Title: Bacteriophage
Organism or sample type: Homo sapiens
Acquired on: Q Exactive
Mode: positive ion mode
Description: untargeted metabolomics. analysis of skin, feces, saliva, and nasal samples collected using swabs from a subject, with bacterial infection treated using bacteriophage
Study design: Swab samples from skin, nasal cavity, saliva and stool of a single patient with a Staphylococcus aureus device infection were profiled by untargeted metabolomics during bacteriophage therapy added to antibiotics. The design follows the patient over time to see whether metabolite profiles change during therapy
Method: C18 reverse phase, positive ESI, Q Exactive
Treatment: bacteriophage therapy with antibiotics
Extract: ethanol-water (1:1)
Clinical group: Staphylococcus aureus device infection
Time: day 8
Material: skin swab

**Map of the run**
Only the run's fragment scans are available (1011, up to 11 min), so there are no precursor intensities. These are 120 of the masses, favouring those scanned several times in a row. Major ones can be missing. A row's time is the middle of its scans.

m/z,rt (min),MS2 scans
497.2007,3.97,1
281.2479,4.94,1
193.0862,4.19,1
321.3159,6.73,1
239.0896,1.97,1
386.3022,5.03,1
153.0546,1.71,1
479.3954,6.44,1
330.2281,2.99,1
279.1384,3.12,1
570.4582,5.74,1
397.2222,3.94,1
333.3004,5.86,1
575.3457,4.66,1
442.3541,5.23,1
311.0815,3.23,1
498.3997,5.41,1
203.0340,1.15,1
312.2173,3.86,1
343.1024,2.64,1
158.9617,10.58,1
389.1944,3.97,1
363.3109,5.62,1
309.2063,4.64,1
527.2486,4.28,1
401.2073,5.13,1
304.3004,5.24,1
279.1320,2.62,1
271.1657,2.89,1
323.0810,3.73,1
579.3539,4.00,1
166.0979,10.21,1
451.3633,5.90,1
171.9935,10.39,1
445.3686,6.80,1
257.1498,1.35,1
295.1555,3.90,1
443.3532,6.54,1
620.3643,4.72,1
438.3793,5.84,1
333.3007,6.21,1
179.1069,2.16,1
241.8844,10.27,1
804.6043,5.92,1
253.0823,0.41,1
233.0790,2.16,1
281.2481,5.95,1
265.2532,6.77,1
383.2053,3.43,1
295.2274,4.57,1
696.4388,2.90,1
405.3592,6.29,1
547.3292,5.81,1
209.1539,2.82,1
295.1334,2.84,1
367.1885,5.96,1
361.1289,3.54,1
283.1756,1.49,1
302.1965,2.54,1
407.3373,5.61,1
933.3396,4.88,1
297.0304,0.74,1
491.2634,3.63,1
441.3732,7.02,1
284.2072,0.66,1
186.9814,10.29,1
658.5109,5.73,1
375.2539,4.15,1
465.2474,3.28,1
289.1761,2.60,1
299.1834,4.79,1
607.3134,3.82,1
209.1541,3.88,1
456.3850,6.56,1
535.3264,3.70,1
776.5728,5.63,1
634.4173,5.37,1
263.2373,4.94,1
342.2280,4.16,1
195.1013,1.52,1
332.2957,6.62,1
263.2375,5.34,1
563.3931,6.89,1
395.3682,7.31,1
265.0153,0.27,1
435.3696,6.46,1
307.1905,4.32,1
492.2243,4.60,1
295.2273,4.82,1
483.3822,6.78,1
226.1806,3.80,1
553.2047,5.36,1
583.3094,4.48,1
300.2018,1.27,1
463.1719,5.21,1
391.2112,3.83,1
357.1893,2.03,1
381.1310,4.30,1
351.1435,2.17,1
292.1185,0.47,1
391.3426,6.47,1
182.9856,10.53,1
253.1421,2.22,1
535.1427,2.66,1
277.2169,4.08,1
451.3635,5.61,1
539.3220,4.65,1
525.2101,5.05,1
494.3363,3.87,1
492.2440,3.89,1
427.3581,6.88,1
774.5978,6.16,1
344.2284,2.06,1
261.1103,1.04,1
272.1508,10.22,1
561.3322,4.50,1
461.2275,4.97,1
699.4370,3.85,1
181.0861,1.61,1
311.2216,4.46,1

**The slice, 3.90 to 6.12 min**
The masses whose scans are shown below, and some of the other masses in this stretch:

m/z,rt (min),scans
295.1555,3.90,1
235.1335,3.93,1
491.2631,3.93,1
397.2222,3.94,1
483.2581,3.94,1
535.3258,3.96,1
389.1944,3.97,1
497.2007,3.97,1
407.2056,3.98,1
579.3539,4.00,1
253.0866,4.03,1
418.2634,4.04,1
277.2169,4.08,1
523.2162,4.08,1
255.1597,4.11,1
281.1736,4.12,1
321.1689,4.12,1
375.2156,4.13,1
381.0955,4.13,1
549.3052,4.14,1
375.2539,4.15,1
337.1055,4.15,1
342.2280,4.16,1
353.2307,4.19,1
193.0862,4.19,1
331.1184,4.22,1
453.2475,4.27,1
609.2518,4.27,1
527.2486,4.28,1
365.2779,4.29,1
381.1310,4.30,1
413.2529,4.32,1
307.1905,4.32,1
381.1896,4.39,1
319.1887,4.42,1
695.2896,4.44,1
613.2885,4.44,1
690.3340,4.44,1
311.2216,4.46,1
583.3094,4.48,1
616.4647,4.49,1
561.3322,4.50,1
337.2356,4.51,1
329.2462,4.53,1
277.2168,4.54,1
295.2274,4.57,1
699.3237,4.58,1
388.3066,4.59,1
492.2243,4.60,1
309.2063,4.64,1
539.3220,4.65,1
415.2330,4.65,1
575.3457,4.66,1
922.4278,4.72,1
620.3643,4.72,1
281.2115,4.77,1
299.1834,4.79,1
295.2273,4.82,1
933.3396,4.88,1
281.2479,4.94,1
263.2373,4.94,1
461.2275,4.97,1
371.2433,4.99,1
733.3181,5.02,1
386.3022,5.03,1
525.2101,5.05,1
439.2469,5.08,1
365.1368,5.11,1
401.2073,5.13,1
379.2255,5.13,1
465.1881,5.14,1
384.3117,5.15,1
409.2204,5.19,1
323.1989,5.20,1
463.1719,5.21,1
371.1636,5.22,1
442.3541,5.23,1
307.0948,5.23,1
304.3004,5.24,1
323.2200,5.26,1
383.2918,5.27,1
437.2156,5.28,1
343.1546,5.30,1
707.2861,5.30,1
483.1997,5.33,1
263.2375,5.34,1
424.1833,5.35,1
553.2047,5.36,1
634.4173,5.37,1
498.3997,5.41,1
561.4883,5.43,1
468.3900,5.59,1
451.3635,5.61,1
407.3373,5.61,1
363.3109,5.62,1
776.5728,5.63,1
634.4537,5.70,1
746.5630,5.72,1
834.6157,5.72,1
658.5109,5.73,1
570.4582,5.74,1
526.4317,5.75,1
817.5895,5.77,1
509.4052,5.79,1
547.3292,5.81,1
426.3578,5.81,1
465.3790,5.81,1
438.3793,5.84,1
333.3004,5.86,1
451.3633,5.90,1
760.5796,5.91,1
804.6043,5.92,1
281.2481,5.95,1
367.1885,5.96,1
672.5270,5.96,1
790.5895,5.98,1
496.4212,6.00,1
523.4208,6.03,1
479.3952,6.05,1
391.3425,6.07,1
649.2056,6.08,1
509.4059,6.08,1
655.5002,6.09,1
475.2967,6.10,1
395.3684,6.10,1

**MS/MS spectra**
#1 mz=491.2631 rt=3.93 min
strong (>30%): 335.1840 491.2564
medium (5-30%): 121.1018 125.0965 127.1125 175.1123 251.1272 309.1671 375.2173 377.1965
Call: Small ions: 127.1125 C8H15O+, 125.0965 C8H13O+, 121.1018 C9H13+. Formula candidates: C25H40NaO8+, score 0.08.

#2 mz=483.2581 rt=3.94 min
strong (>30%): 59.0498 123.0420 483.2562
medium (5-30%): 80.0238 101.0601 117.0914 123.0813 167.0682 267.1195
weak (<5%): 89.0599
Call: Tentative composition C23H40NaO9+. Another ion of the same compound would help confirm this. Estimated probability 0.51.
Assigned peaks:
  m/z 59.0498 C3H7O+
  m/z 89.0599 C4H9O2+
  m/z 101.0601 C5H9O2+
  m/z 117.0914 C6H13O2+
  m/z 123.0420 C5H8NaO2+
  m/z 123.0813 C8H11O+
  m/z 167.0682 C7H12NaO3+
  m/z 483.2562 precursor

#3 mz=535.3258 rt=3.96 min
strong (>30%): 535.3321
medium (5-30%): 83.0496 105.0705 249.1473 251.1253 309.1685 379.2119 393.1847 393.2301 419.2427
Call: Small ions: 105.0705 C8H9+, 83.0496 C5H7O+.

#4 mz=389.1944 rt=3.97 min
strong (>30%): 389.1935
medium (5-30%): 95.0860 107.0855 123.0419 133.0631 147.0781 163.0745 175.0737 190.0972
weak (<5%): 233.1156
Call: Likely formula C20H30O6 ([M+Na]+, ion C20H30NaO6+). Estimated probability 0.86.
Assigned peaks:
  m/z 95.0860 C7H11+
  m/z 107.0855 C8H11+
  m/z 123.0419 C5H8NaO2+
  m/z 133.0631 C7H10NaO+
  m/z 147.0781 C8H12NaO+
  m/z 175.0737 C9H12NaO2+
  m/z 233.1156 C12H18NaO3+
  m/z 389.1935 precursor

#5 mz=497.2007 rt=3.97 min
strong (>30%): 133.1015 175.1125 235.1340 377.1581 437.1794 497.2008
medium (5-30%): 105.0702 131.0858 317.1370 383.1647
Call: Likely formula C22H34O11 ([M+Na]+, ion C22H34NaO11+). Estimated probability 0.79.
Assigned peaks:
  m/z 105.0702 C8H9+
  m/z 131.0858 C10H11+
  m/z 133.1015 C10H13+
  m/z 175.1125 C12H15O+
  m/z 235.1340 C14H19O3+
  m/z 317.1370 C16H22NaO5+
  m/z 377.1581 C18H26NaO7+
  m/z 437.1794 C20H30NaO9+ (C2H4O2 lost)
  m/z 497.2008 precursor

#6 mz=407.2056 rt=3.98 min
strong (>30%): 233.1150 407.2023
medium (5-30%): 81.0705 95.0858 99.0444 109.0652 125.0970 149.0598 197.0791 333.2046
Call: Precursor loses C2H2O3 to 333.2046. Small ions: 109.0652 C7H9O+, 99.0444 C5H7O2+, 95.0858 C7H11+, 81.0705 C6H9+. Formula candidates: C20H32NaO7+, score 0.09.

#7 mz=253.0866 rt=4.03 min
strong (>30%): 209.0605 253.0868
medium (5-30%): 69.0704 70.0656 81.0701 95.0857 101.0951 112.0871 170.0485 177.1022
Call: Small ions: 112.0871 C5H10N3+, 95.0857 C7H11+, 81.0701 C6H9+, 70.0656 C4H8N+, 69.0704 C5H9+. Often a marker: 70.0656 (proline immonium); isomers are possible.

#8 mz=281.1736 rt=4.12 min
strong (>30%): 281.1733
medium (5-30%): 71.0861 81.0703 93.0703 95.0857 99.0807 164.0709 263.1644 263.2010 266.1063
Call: Tentative composition C14H26NaO4+. A better scan would help confirm this. Estimated probability 0.84.
Assigned peaks:
  m/z 71.0861 C5H11+
  m/z 81.0703 C6H9+
  m/z 93.0703 C7H9+
  m/z 95.0857 C7H11+
  m/z 99.0807 C6H11O+
  m/z 281.1733 precursor
Chance of each structure for C14H26O4 [M+Na]+:
  Tetradecanedioic acid, O=C(O)CCCCCCCCCCCCC(=O)O: 0.12
  other: 0.88

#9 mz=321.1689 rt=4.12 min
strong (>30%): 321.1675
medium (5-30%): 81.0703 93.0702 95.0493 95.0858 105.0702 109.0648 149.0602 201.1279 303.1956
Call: Small ions: 109.0648 C7H9O+, 105.0702 C8H9+, 95.0858 C7H11+, 95.0493 C6H7O+, 93.0702 C7H9+, 81.0703 C6H9+.

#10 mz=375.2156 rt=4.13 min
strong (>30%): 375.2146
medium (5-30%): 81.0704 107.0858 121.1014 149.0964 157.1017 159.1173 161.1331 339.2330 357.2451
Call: Small ions: 161.1331 C12H17+, 159.1173 C12H15+, 157.1017 C12H13+, 149.0964 C10H13O+, 121.1014 C9H13+, 107.0858 C8H11+, 81.0704 C6H9+.

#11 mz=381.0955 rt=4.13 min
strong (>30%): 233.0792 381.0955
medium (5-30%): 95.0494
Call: Likely formula C19H18O7 ([M+Na]+, ion C19H18NaO7+). A better scan would help confirm this. Estimated probability 0.72.
Assigned peaks:
  m/z 95.0494 C6H7O+
  m/z 233.0792 C11H14NaO4+
  m/z 381.0955 precursor

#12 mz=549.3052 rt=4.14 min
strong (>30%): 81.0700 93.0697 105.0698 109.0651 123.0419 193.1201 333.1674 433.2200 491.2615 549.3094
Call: Tentative composition C28H46NaO9+. Estimated probability 0.55.
Assigned peaks:
  m/z 81.0700 C6H9+
  m/z 93.0697 C7H9+
  m/z 105.0698 C8H9+
  m/z 109.0651 C7H9O+
  m/z 123.0419 C5H8NaO2+
  m/z 193.1201 C10H18NaO2+
  m/z 333.1674 C17H26NaO5+
  m/z 433.2200 C22H34NaO7+
  m/z 491.2615 C25H40NaO8+ (C3H6O lost)
  m/z 549.3094 precursor

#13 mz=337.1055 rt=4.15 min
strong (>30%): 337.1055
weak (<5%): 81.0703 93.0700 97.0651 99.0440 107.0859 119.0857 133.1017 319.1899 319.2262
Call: Tentative composition C15H22KO6+. Estimated probability 0.55.
Assigned peaks:
  m/z 81.0703 C6H9+
  m/z 93.0700 C7H9+
  m/z 97.0651 C6H9O+
  m/z 99.0440 C5H7O2+
  m/z 107.0859 C8H11+
  m/z 119.0857 C9H11+
  m/z 133.1017 C10H13+
  m/z 337.1055 precursor

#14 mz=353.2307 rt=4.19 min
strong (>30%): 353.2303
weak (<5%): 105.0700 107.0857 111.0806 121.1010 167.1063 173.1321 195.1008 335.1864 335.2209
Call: Tentative composition C18H34NaO5+. Estimated probability 0.69. Class: Fatty Acyls. A better scan would help confirm this.
Assigned peaks:
  m/z 105.0700 C8H9+
  m/z 107.0857 C8H11+
  m/z 111.0806 C7H11O+
  m/z 121.1010 C9H13+
  m/z 167.1063 C10H15O2+
  m/z 173.1321 C13H17+
  m/z 335.2209 C18H32NaO4+ (H2O lost)
  m/z 353.2303 precursor

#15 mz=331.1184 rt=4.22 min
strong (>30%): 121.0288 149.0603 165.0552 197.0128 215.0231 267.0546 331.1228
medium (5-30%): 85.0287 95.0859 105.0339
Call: Tentative composition C18H19O6+. Estimated probability 0.82.
Assigned peaks:
  m/z 85.0287 C4H5O2+
  m/z 95.0859 C7H11+
  m/z 105.0339 C7H5O+
  m/z 121.0288 C7H5O2+
  m/z 149.0603 C9H9O2+
  m/z 165.0552 C9H9O3+
Chance of each structure for C18H18O6 [M+H]+:
  O=C(OCCOCCOC(=O)c1ccc(O)cc1)c1ccccc1 (in silico): 0.09
  O=C(OCCOCCOC(=O)c1ccccc1O)c1ccccc1 (in silico): 0.08
  other: 0.83

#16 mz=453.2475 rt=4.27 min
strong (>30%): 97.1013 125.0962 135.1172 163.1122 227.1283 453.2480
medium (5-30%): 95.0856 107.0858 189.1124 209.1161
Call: Tentative composition C24H37O8+. Another ion of the same compound would help confirm this. Estimated probability 0.59.
Assigned peaks:
  m/z 95.0856 C7H11+
  m/z 97.1013 C7H13+
  m/z 107.0858 C8H11+
  m/z 125.0962 C8H13O+
  m/z 135.1172 C10H15+
  m/z 163.1122 C11H15O+
  m/z 189.1124 C9H17O4+
  m/z 227.1283 C12H19O4+
  m/z 453.2480 precursor

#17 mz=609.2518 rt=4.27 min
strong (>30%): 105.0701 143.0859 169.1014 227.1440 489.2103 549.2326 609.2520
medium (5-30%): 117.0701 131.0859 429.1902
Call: Likely formula C28H42O13 ([M+Na]+, ion C28H42NaO13+). Estimated probability 0.85.
Assigned peaks:
  m/z 105.0701 C8H9+
  m/z 117.0701 C9H9+
  m/z 131.0859 C10H11+
  m/z 143.0859 C11H11+
  m/z 169.1014 C13H13+
  m/z 227.1440 C16H19O+
  m/z 429.1902 C22H30NaO7+
  m/z 489.2103 C24H34NaO9+
  m/z 549.2326 C26H38NaO11+ (C2H4O2 lost)
  m/z 609.2520 precursor

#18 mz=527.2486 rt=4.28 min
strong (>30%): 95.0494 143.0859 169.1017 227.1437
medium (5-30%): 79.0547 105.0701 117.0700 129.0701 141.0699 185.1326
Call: Likely formula C26H38O11 ([M+H]+, ion C26H39O11+). Estimated probability 0.89.
Assigned peaks:
  m/z 79.0547 C6H7+
  m/z 95.0494 C6H7O+
  m/z 105.0701 C8H9+
  m/z 117.0700 C9H9+
  m/z 129.0701 C10H9+
  m/z 141.0699 C11H9+
  m/z 143.0859 C11H11+
  m/z 169.1017 C13H13+
  m/z 185.1326 C14H17+
  m/z 227.1437 C16H19O+

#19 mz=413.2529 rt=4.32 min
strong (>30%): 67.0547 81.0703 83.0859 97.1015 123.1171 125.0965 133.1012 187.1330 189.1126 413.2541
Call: Tentative composition C22H37O7+. Estimated probability 0.56.
Assigned peaks:
  m/z 67.0547 C5H7+
  m/z 81.0703 C6H9+
  m/z 83.0859 C6H11+
  m/z 97.1015 C7H13+
  m/z 123.1171 C9H15+
  m/z 125.0965 C8H13O+
  m/z 133.1012 C10H13+
  m/z 187.1330 C10H19O3+
  m/z 189.1126 C9H17O4+
  m/z 413.2541 precursor

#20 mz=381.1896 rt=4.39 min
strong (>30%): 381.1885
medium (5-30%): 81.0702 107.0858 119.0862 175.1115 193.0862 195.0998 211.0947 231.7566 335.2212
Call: Tentative composition C18H30NaO7+. A better scan would help confirm this. Estimated probability 0.69.
Assigned peaks:
  m/z 81.0702 C6H9+
  m/z 107.0858 C8H11+
  m/z 119.0862 C9H11+
  m/z 175.1115 C12H15O+
  m/z 193.0862 C11H13O3+
  m/z 195.0998 C9H16NaO3+
  m/z 211.0947 C9H16NaO4+
  m/z 381.1885 precursor

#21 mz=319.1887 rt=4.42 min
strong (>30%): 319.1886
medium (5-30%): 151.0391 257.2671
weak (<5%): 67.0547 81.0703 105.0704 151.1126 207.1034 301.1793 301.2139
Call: Tentative composition C17H28NaO4+. Another ion of the same compound would help confirm this. Estimated probability 0.81.
Assigned peaks:
  m/z 67.0547 C5H7+
  m/z 81.0703 C6H9+
  m/z 105.0704 C8H9+
  m/z 151.0391 C8H7O3+
  m/z 151.1126 C10H15O+
  m/z 301.1793 C17H26NaO3+ (H2O lost)
  m/z 319.1886 precursor

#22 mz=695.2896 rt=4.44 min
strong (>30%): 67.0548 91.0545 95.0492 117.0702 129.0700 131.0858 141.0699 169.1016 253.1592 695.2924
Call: Likely formula C32H48O15 ([M+Na]+, ion C32H48NaO15+). Another ion of the same compound would help confirm this. Estimated probability 0.76.
Assigned peaks:
  m/z 67.0548 C5H7+
  m/z 91.0545 C7H7+
  m/z 95.0492 C6H7O+
  m/z 117.0702 C9H9+
  m/z 129.0700 C10H9+
  m/z 131.0858 C10H11+
  m/z 141.0699 C11H9+
  m/z 169.1016 C13H13+
  m/z 253.1592 C18H21O+
  m/z 695.2924 precursor

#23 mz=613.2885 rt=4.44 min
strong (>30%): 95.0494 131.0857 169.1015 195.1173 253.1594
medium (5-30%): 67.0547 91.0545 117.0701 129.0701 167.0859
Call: Small ions: 169.1015 C13H13+, 131.0857 C10H11+, 129.0701 C10H9+, 117.0701 C9H9+, 95.0494 C6H7O+, 91.0545 C7H7+, 67.0547 C5H7+. Often a marker: 91.0545 (benzyl or tropylium); isomers are possible. Formula candidates: C30H45O13+, score 0.22.

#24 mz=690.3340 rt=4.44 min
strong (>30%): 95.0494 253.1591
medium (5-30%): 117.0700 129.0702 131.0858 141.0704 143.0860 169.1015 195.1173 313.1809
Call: Comes out with scan 22, and the two masses fit one molecule, C32H48O15, as [M+Na]+ there and [M+NH4]+ here. So this ion is probably C32H52NO15+.
Assigned peaks:
  m/z 95.0494 C6H7O+
  m/z 117.0700 C9H9+
  m/z 129.0702 C10H9+
  m/z 131.0858 C10H11+
  m/z 141.0704 C11H9+
  m/z 143.0860 C11H11+
  m/z 169.1015 C13H13+
  m/z 195.1173 C15H15+
  m/z 253.1591 C18H21O+
  m/z 313.1809 C20H25O3+

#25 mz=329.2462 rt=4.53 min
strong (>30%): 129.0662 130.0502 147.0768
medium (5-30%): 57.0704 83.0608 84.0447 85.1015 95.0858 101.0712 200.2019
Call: Small ions: 129.0662 C5H9N2O2+, 101.0712 C4H9N2O+, 95.0858 C7H11+, 85.1015 C6H13+, 84.0447 C4H6NO+, 83.0608 C4H7N2+, 57.0704 C4H9+. Often a marker: 84.0447 (glutamate or glutamine fragment); isomers are possible.

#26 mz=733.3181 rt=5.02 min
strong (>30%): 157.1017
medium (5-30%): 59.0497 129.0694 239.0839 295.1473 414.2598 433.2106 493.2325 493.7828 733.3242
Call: Small ions: 157.1017 C12H13+, 59.0497 C3H7O+.

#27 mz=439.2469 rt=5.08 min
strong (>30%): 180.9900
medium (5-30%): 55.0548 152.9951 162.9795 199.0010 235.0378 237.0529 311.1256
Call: Likely formula C20H39O8P ([M+H]+, ion C20H40O8P+). Estimated probability 0.78.
Assigned peaks:
  m/z 55.0548 C4H7+
  m/z 152.9951 C3H6O5P+
  m/z 162.9795 C4H4O5P+
  m/z 180.9900 C4H6O6P+
  m/z 199.0010 C4H8O7P+
  m/z 235.0378 C8H12O6P+
  m/z 237.0529 C8H14O6P+
  m/z 311.1256 C12H24O7P+
Chance of each structure for C20H39O8P [M+H]+:
  CCCCOC(=O)C(CC(=O)OCCCCO)P(=O)(OCCCC)OCCCC (in silico): 0.12
  CCCCOC(=O)C(CC(=O)OCC(O)CC)P(=O)(OCCCC)OCCCC (in silico): 0.03
  other: 0.85

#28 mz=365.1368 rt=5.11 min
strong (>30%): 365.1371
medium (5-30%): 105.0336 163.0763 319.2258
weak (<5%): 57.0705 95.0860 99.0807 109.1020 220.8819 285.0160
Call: [M+Na]+ of C20H22O5; best candidate, uncertain: Di(propylene glycol) dibenzoate, CC(COCC(C)OC(=O)c1ccccc1)OC(=O)c1ccccc1. Estimated probability 0.51.
Assigned peaks:
  m/z 57.0705 C4H9+
  m/z 95.0860 C7H11+
  m/z 99.0807 C6H11O+
  m/z 105.0336 C7H5O+
  m/z 109.1020 C8H13+
  m/z 163.0763 C10H11O2+
  m/z 365.1371 precursor
Chance of each structure for C20H22O5 [M+Na]+:
  Di(propylene glycol) dibenzoate, CC(COCC(C)OC(=O)c1ccccc1)OC(=O)c1ccccc1: 0.51
  3-(3-benzoyloxypropoxy)propyl benzoate, O=C(OCCCOCCCOC(=O)c1ccccc1)c1ccccc1: 0.07
  other: 0.42

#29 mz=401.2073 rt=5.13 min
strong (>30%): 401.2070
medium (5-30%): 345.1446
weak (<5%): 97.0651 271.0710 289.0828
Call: Precursor loses C4H8 to 345.1446. Formula candidates: C22H29N2O5+, score 0.77. Top candidate: [M+H]+ of C22H28N2O5. Under C22H29N2O5+: fragment formulas: 345.1446 C18H21N2O5+, 289.0828 C14H13N2O5+, 271.0710 C14H11N2O4+, 97.0651 C6H9O+.

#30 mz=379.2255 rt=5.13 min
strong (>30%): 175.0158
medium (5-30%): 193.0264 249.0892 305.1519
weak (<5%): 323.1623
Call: Formula candidates: C18H36O6P+, score 0.44.

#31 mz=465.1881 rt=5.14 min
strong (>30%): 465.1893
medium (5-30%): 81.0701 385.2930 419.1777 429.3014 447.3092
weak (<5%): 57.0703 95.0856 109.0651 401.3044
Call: Small ions: 109.0651 C7H9O+, 95.0856 C7H11+, 81.0701 C6H9+, 57.0703 C4H9+.

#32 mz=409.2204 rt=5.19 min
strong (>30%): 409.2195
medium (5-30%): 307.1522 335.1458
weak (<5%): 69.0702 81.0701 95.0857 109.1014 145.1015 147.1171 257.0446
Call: Likely formula C20H34O7 ([M+Na]+, ion C20H34NaO7+). Estimated probability 0.89.
Assigned peaks:
  m/z 69.0702 C5H9+
  m/z 81.0701 C6H9+
  m/z 95.0857 C7H11+
  m/z 109.1014 C8H13+
  m/z 145.1015 C11H13+
  m/z 147.1171 C11H15+
  m/z 307.1522 C15H24NaO5+
  m/z 409.2195 precursor

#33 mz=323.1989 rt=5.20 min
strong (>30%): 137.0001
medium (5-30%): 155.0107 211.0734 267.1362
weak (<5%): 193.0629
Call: Likely butyl 3-dibutoxyphosphorylpropanoate, CCCCOC(=O)CCP(=O)(OCCCC)OCCCC (C15H31O5P, [M+H]+). Estimated probability 0.73. Class: Organic phosphonic acids and derivatives.
Assigned peaks:
  m/z 137.0001 C3H6O4P+
  m/z 155.0107 C3H8O5P+
  m/z 193.0629 C7H14O4P+
  m/z 211.0734 C7H16O5P+
  m/z 267.1362 C11H24O5P+ (C4H8 lost)
Chance of each structure for C15H31O5P [M+H]+:
  butyl 3-dibutoxyphosphorylpropanoate, CCCCOC(=O)CCP(=O)(OCCCC)OCCCC: 0.73
  other: 0.27

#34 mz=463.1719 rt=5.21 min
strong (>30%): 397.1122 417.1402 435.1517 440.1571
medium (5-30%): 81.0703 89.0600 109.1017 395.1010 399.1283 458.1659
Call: Small ions: 109.1017 C8H13+, 89.0600 C4H9O2+, 81.0703 C6H9+. Often a marker: 89.0600 (polyethylene glycol unit); isomers are possible.

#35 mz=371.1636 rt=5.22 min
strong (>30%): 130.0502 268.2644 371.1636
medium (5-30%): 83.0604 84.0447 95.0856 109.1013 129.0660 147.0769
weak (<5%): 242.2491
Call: Small ions: 147.0769 C5H11N2O3+, 130.0502 C5H8NO3+, 129.0660 C5H9N2O2+, 109.1013 C8H13+, 95.0856 C7H11+, 84.0447 C4H6NO+, 83.0604 C4H7N2+. Often a marker: 84.0447 (glutamate or glutamine fragment); isomers are possible.

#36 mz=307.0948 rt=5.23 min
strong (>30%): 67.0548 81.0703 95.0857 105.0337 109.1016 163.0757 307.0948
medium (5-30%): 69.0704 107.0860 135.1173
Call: Likely formula C17H16O4 ([M+Na]+, ion C17H16NaO4+). Estimated probability 0.86.
Assigned peaks:
  m/z 67.0548 C5H7+
  m/z 69.0704 C5H9+
  m/z 81.0703 C6H9+
  m/z 95.0857 C7H11+
  m/z 105.0337 C7H5O+
  m/z 107.0860 C8H11+
  m/z 163.0757 C10H11O2+
  m/z 307.0948 precursor
Chance of each structure for C17H16O4 [M+Na]+:
  CC(COC(=O)c1ccccc1)OC(=O)c1ccccc1: 0.47
  3-benzoyloxypropyl benzoate, O=C(OCCCOC(=O)c1ccccc1)c1ccccc1: 0.14
  other: 0.39

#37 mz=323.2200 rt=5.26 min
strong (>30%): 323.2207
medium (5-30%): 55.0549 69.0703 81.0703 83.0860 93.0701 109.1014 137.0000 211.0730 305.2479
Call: Tentative composition C17H32NaO4+. Another ion of the same compound would help confirm this. Estimated probability 0.87.
Assigned peaks:
  m/z 55.0549 C4H7+
  m/z 69.0703 C5H9+
  m/z 81.0703 C6H9+
  m/z 83.0860 C6H11+
  m/z 93.0701 C7H9+
  m/z 109.1014 C8H13+
  m/z 323.2207 precursor

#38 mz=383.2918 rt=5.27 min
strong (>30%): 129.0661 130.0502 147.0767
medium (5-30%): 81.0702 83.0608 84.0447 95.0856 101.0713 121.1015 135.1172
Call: Tentatively the lipid FA 16:1 amide of glutamine (C21H38N2O4, [M+H]+). Estimated probability 0.58.
Assigned peaks:
  m/z 81.0702 C6H9+
  m/z 83.0608 C4H7N2+
  m/z 84.0447 C4H6NO+
  m/z 95.0856 C7H11+
  m/z 101.0713 C4H9N2O+
  m/z 121.1015 C9H13+
  m/z 129.0661 C5H9N2O2+
  m/z 130.0502 C5H8NO3+
  m/z 135.1172 C10H15+
  m/z 147.0767 C5H11N2O3+

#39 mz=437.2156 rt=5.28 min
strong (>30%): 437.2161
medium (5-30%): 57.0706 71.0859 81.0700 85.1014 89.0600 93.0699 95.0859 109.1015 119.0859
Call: Tentative composition C21H34NaO8+. A better scan would help confirm this. Estimated probability 0.69.
Assigned peaks:
  m/z 57.0706 C4H9+
  m/z 71.0859 C5H11+
  m/z 81.0700 C6H9+
  m/z 85.1014 C6H13+
  m/z 89.0600 C4H9O2+
  m/z 93.0699 C7H9+
  m/z 95.0859 C7H11+
  m/z 109.1015 C8H13+
  m/z 119.0859 C9H11+
  m/z 437.2161 precursor

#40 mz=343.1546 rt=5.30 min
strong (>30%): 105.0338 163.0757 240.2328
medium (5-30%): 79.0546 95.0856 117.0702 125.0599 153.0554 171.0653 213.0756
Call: Tentative composition C20H23O5+.

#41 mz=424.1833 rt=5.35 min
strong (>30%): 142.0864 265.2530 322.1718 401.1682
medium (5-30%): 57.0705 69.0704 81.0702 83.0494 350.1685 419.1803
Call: Small ions: 142.0864 C7H12NO2+, 83.0494 C5H7O+, 81.0702 C6H9+, 69.0704 C5H9+, 57.0705 C4H9+.

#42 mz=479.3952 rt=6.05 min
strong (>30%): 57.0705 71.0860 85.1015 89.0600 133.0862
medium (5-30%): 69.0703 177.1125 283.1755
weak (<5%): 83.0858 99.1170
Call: Tentatively 3,6,9,12,15,18-Hexaoxadotriacontan-1-ol, CCCCCCCCCCCCCCOCCOCCOCCOCCOCCOCCO or a related isomer (C26H54O7, [M+H]+). Estimated probability 0.67. Class: Organooxygen compounds.
Assigned peaks:
  m/z 57.0705 C4H9+
  m/z 69.0703 C5H9+
  m/z 71.0860 C5H11+
  m/z 83.0858 C6H11+
  m/z 85.1015 C6H13+
  m/z 99.1170 C7H15+
  m/z 283.1755 C12H27O7+

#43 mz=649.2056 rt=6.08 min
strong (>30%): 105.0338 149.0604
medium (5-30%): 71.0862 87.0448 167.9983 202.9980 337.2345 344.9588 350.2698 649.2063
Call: Small ions: 87.0448 C4H7O2+, 71.0862 C5H11+.

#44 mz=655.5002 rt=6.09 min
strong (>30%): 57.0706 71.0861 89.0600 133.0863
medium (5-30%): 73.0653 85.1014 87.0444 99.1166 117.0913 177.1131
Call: Tentatively CCCCCCCCCCCCCCOCCOCCOCCOCCOCCOCCOCCOCCOCCOCCO or a related isomer (C34H70O11, [M+H]+). Estimated probability 0.68. Class: Organooxygen compounds.
Assigned peaks:
  m/z 57.0706 C4H9+
  m/z 71.0861 C5H11+
  m/z 73.0653 C4H9O+
  m/z 85.1014 C6H13+
  m/z 87.0444 C4H7O2+
  m/z 89.0600 C4H9O2+
  m/z 99.1166 C7H15+
  m/z 117.0913 C6H13O2+
  m/z 133.0863 C6H13O3+
  m/z 177.1131 C8H17O4+

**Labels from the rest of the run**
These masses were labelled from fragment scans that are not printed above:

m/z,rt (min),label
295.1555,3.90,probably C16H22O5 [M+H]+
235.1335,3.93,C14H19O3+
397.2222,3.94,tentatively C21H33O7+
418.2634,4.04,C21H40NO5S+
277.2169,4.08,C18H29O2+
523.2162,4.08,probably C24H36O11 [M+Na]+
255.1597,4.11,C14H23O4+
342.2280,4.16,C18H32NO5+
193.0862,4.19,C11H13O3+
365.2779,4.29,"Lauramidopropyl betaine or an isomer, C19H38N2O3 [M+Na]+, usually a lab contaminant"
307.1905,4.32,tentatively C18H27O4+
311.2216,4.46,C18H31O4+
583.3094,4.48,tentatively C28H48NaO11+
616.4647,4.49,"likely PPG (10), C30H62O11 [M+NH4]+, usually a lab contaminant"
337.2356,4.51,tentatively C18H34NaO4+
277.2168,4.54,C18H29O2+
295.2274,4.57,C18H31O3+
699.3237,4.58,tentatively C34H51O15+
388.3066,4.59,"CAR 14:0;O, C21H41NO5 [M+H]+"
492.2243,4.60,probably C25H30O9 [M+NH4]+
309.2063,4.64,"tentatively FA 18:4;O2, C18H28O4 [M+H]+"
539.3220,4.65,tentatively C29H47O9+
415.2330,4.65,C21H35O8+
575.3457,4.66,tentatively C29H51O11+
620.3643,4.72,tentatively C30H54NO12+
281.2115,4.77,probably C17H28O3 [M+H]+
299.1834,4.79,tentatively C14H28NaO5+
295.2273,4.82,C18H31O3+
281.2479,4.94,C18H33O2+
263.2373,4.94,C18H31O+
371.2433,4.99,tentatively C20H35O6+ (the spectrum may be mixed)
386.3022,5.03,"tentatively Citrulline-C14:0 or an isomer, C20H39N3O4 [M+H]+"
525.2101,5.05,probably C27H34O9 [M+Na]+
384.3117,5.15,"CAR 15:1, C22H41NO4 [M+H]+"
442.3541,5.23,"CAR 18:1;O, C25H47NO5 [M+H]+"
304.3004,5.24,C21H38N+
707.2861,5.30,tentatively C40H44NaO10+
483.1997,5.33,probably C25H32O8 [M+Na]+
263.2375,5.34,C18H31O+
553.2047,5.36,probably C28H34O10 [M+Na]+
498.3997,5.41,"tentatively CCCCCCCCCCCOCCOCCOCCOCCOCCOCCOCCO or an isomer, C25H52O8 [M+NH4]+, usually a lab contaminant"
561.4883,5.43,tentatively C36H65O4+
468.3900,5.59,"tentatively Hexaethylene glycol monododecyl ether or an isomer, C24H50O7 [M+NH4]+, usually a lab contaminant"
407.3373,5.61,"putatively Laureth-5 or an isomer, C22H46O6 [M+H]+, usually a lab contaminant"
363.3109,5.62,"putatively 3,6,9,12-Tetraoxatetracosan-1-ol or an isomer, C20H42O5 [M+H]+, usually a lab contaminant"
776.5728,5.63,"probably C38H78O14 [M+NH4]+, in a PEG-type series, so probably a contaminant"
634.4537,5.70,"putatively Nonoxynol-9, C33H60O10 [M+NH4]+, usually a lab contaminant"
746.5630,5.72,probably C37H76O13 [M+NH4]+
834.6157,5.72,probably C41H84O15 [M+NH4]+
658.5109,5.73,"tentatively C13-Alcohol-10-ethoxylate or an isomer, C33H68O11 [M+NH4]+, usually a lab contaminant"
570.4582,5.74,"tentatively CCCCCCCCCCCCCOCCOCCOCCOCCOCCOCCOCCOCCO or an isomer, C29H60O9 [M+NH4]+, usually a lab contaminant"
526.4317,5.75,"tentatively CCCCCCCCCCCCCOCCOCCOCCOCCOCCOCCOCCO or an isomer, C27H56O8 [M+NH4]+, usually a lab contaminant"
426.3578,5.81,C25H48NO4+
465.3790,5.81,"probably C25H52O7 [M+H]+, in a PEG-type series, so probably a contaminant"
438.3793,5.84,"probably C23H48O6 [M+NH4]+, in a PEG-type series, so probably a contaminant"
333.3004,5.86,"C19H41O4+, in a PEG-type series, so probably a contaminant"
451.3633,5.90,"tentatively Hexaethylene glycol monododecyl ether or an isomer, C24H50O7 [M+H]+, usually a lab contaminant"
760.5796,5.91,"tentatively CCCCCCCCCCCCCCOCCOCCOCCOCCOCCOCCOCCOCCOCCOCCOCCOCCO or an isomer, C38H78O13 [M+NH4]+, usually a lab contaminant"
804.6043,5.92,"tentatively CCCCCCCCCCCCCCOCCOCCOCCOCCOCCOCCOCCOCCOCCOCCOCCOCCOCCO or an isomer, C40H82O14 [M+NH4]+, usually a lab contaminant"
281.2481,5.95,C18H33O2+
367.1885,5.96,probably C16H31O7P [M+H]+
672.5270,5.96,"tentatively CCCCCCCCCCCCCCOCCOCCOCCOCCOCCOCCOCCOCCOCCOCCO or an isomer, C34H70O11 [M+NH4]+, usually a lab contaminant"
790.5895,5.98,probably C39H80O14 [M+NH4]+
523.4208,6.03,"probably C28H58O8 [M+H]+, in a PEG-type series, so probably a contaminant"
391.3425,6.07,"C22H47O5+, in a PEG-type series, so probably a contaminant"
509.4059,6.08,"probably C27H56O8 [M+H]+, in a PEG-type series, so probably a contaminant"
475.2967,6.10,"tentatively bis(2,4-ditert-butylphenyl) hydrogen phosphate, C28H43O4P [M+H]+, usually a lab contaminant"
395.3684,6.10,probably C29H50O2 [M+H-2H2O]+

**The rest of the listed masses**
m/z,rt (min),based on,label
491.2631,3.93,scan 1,not assigned
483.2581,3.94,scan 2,tentatively C23H40NaO9+
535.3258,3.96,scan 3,not assigned
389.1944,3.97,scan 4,probably C20H30O6 [M+Na]+
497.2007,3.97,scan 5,probably C22H34O11 [M+Na]+
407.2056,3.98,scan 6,not assigned
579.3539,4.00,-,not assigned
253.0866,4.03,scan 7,not assigned
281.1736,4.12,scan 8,tentatively C14H26NaO4+
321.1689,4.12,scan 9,not assigned
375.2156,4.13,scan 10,not assigned
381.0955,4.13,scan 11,probably C19H18O7 [M+Na]+
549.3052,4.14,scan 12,tentatively C28H46NaO9+
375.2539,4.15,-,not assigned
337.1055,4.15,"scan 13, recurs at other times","tentatively C15H22KO6+ (perhaps background, or a peak's tail)"
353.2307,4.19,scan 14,tentatively C18H34NaO5+
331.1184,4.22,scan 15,tentatively C18H19O6+
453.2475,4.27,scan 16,tentatively C24H37O8+
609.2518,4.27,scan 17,probably C28H42O13 [M+Na]+
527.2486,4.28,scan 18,probably C26H38O11 [M+H]+
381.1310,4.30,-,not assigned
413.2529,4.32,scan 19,tentatively C22H37O7+
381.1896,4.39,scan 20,tentatively C18H30NaO7+
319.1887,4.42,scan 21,tentatively C17H28NaO4+
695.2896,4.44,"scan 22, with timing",probably [M+Na]+ of the molecule that gives 690.3340 (C32H48O15)
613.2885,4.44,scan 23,not assigned
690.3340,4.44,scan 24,probably C32H48O15 [M+NH4]+
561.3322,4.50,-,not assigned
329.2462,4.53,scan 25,not assigned
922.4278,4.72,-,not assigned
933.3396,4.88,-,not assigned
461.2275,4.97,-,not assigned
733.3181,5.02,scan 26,not assigned
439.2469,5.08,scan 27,probably C20H39O8P [M+H]+
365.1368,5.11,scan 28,"tentatively Di(propylene glycol) dibenzoate, C20H22O5 [M+Na]+, usually a lab contaminant"
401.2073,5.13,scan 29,not assigned
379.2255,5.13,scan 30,not assigned
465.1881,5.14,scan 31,not assigned
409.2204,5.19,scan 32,probably C20H34O7 [M+Na]+
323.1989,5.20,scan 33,"likely butyl 3-dibutoxyphosphorylpropanoate, C15H31O5P [M+H]+, usually a lab contaminant"
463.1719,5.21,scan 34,not assigned
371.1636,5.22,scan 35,not assigned
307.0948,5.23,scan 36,probably C17H16O4 [M+Na]+
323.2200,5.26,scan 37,tentatively C17H32NaO4+
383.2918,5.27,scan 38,"tentatively FA 16:1 amide of glutamine, C21H38N2O4 [M+H]+"
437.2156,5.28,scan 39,tentatively C21H34NaO8+
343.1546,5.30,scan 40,tentatively C20H23O5+
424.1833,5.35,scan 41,not assigned
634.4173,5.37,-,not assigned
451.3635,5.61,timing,"probably [M+H]+ of the molecule that gives 468.3900 (tentatively Hexaethylene glycol monododecyl ether or an isomer), usually a lab contaminant"
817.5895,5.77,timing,probably [M+H]+ of the molecule that gives 834.6157 (C41H84O15)
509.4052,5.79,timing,"probably [M+H]+ of the molecule that gives 526.4317 (tentatively CCCCCCCCCCCCCOCCOCCOCCOCCOCCOCCOCCO or an isomer), usually a lab contaminant"
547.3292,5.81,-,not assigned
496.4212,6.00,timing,"probably [M+NH4]+ of the molecule that gives 479.3952 (tentatively 3,6,9,12,15,18-Hexaoxadotriacontan-1-ol or an isomer), usually a lab contaminant"
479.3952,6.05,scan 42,"tentatively 3,6,9,12,15,18-Hexaoxadotriacontan-1-ol or an isomer, C26H54O7 [M+H]+, usually a lab contaminant"
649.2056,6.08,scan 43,not assigned
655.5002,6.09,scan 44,"tentatively CCCCCCCCCCCCCCOCCOCCOCCOCCOCCOCCOCCOCCOCCOCCO or an isomer, C34H70O11 [M+H]+, usually a lab contaminant"

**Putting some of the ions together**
- At 4.44 min, 2 masses probably come from one molecule, C32H48O15: 690.3340 [M+NH4]+ and 695.2896 [M+Na]+.
- At 5.59 min, 2 masses probably come from one molecule, tentatively Hexaethylene glycol monododecyl ether or an isomer (C24H50O7), usually a lab contaminant: 468.3900 [M+NH4]+ and 451.3635 [M+H]+.
- At 5.72 min, 2 masses probably come from one molecule, C41H84O15: 834.6157 [M+NH4]+ and 817.5895 [M+H]+.
- At 5.75 min, 2 masses probably come from one molecule, tentatively CCCCCCCCCCCCCOCCOCCOCCOCCOCCOCCOCCO or an isomer (C27H56O8), usually a lab contaminant: 526.4317 [M+NH4]+ and 509.4052 [M+H]+.
- At 6.05 min, 2 masses probably come from one molecule, tentatively 3,6,9,12,15,18-Hexaoxadotriacontan-1-ol or an isomer (C26H54O7), usually a lab contaminant: 479.3952 [M+H]+ and 496.4212 [M+NH4]+.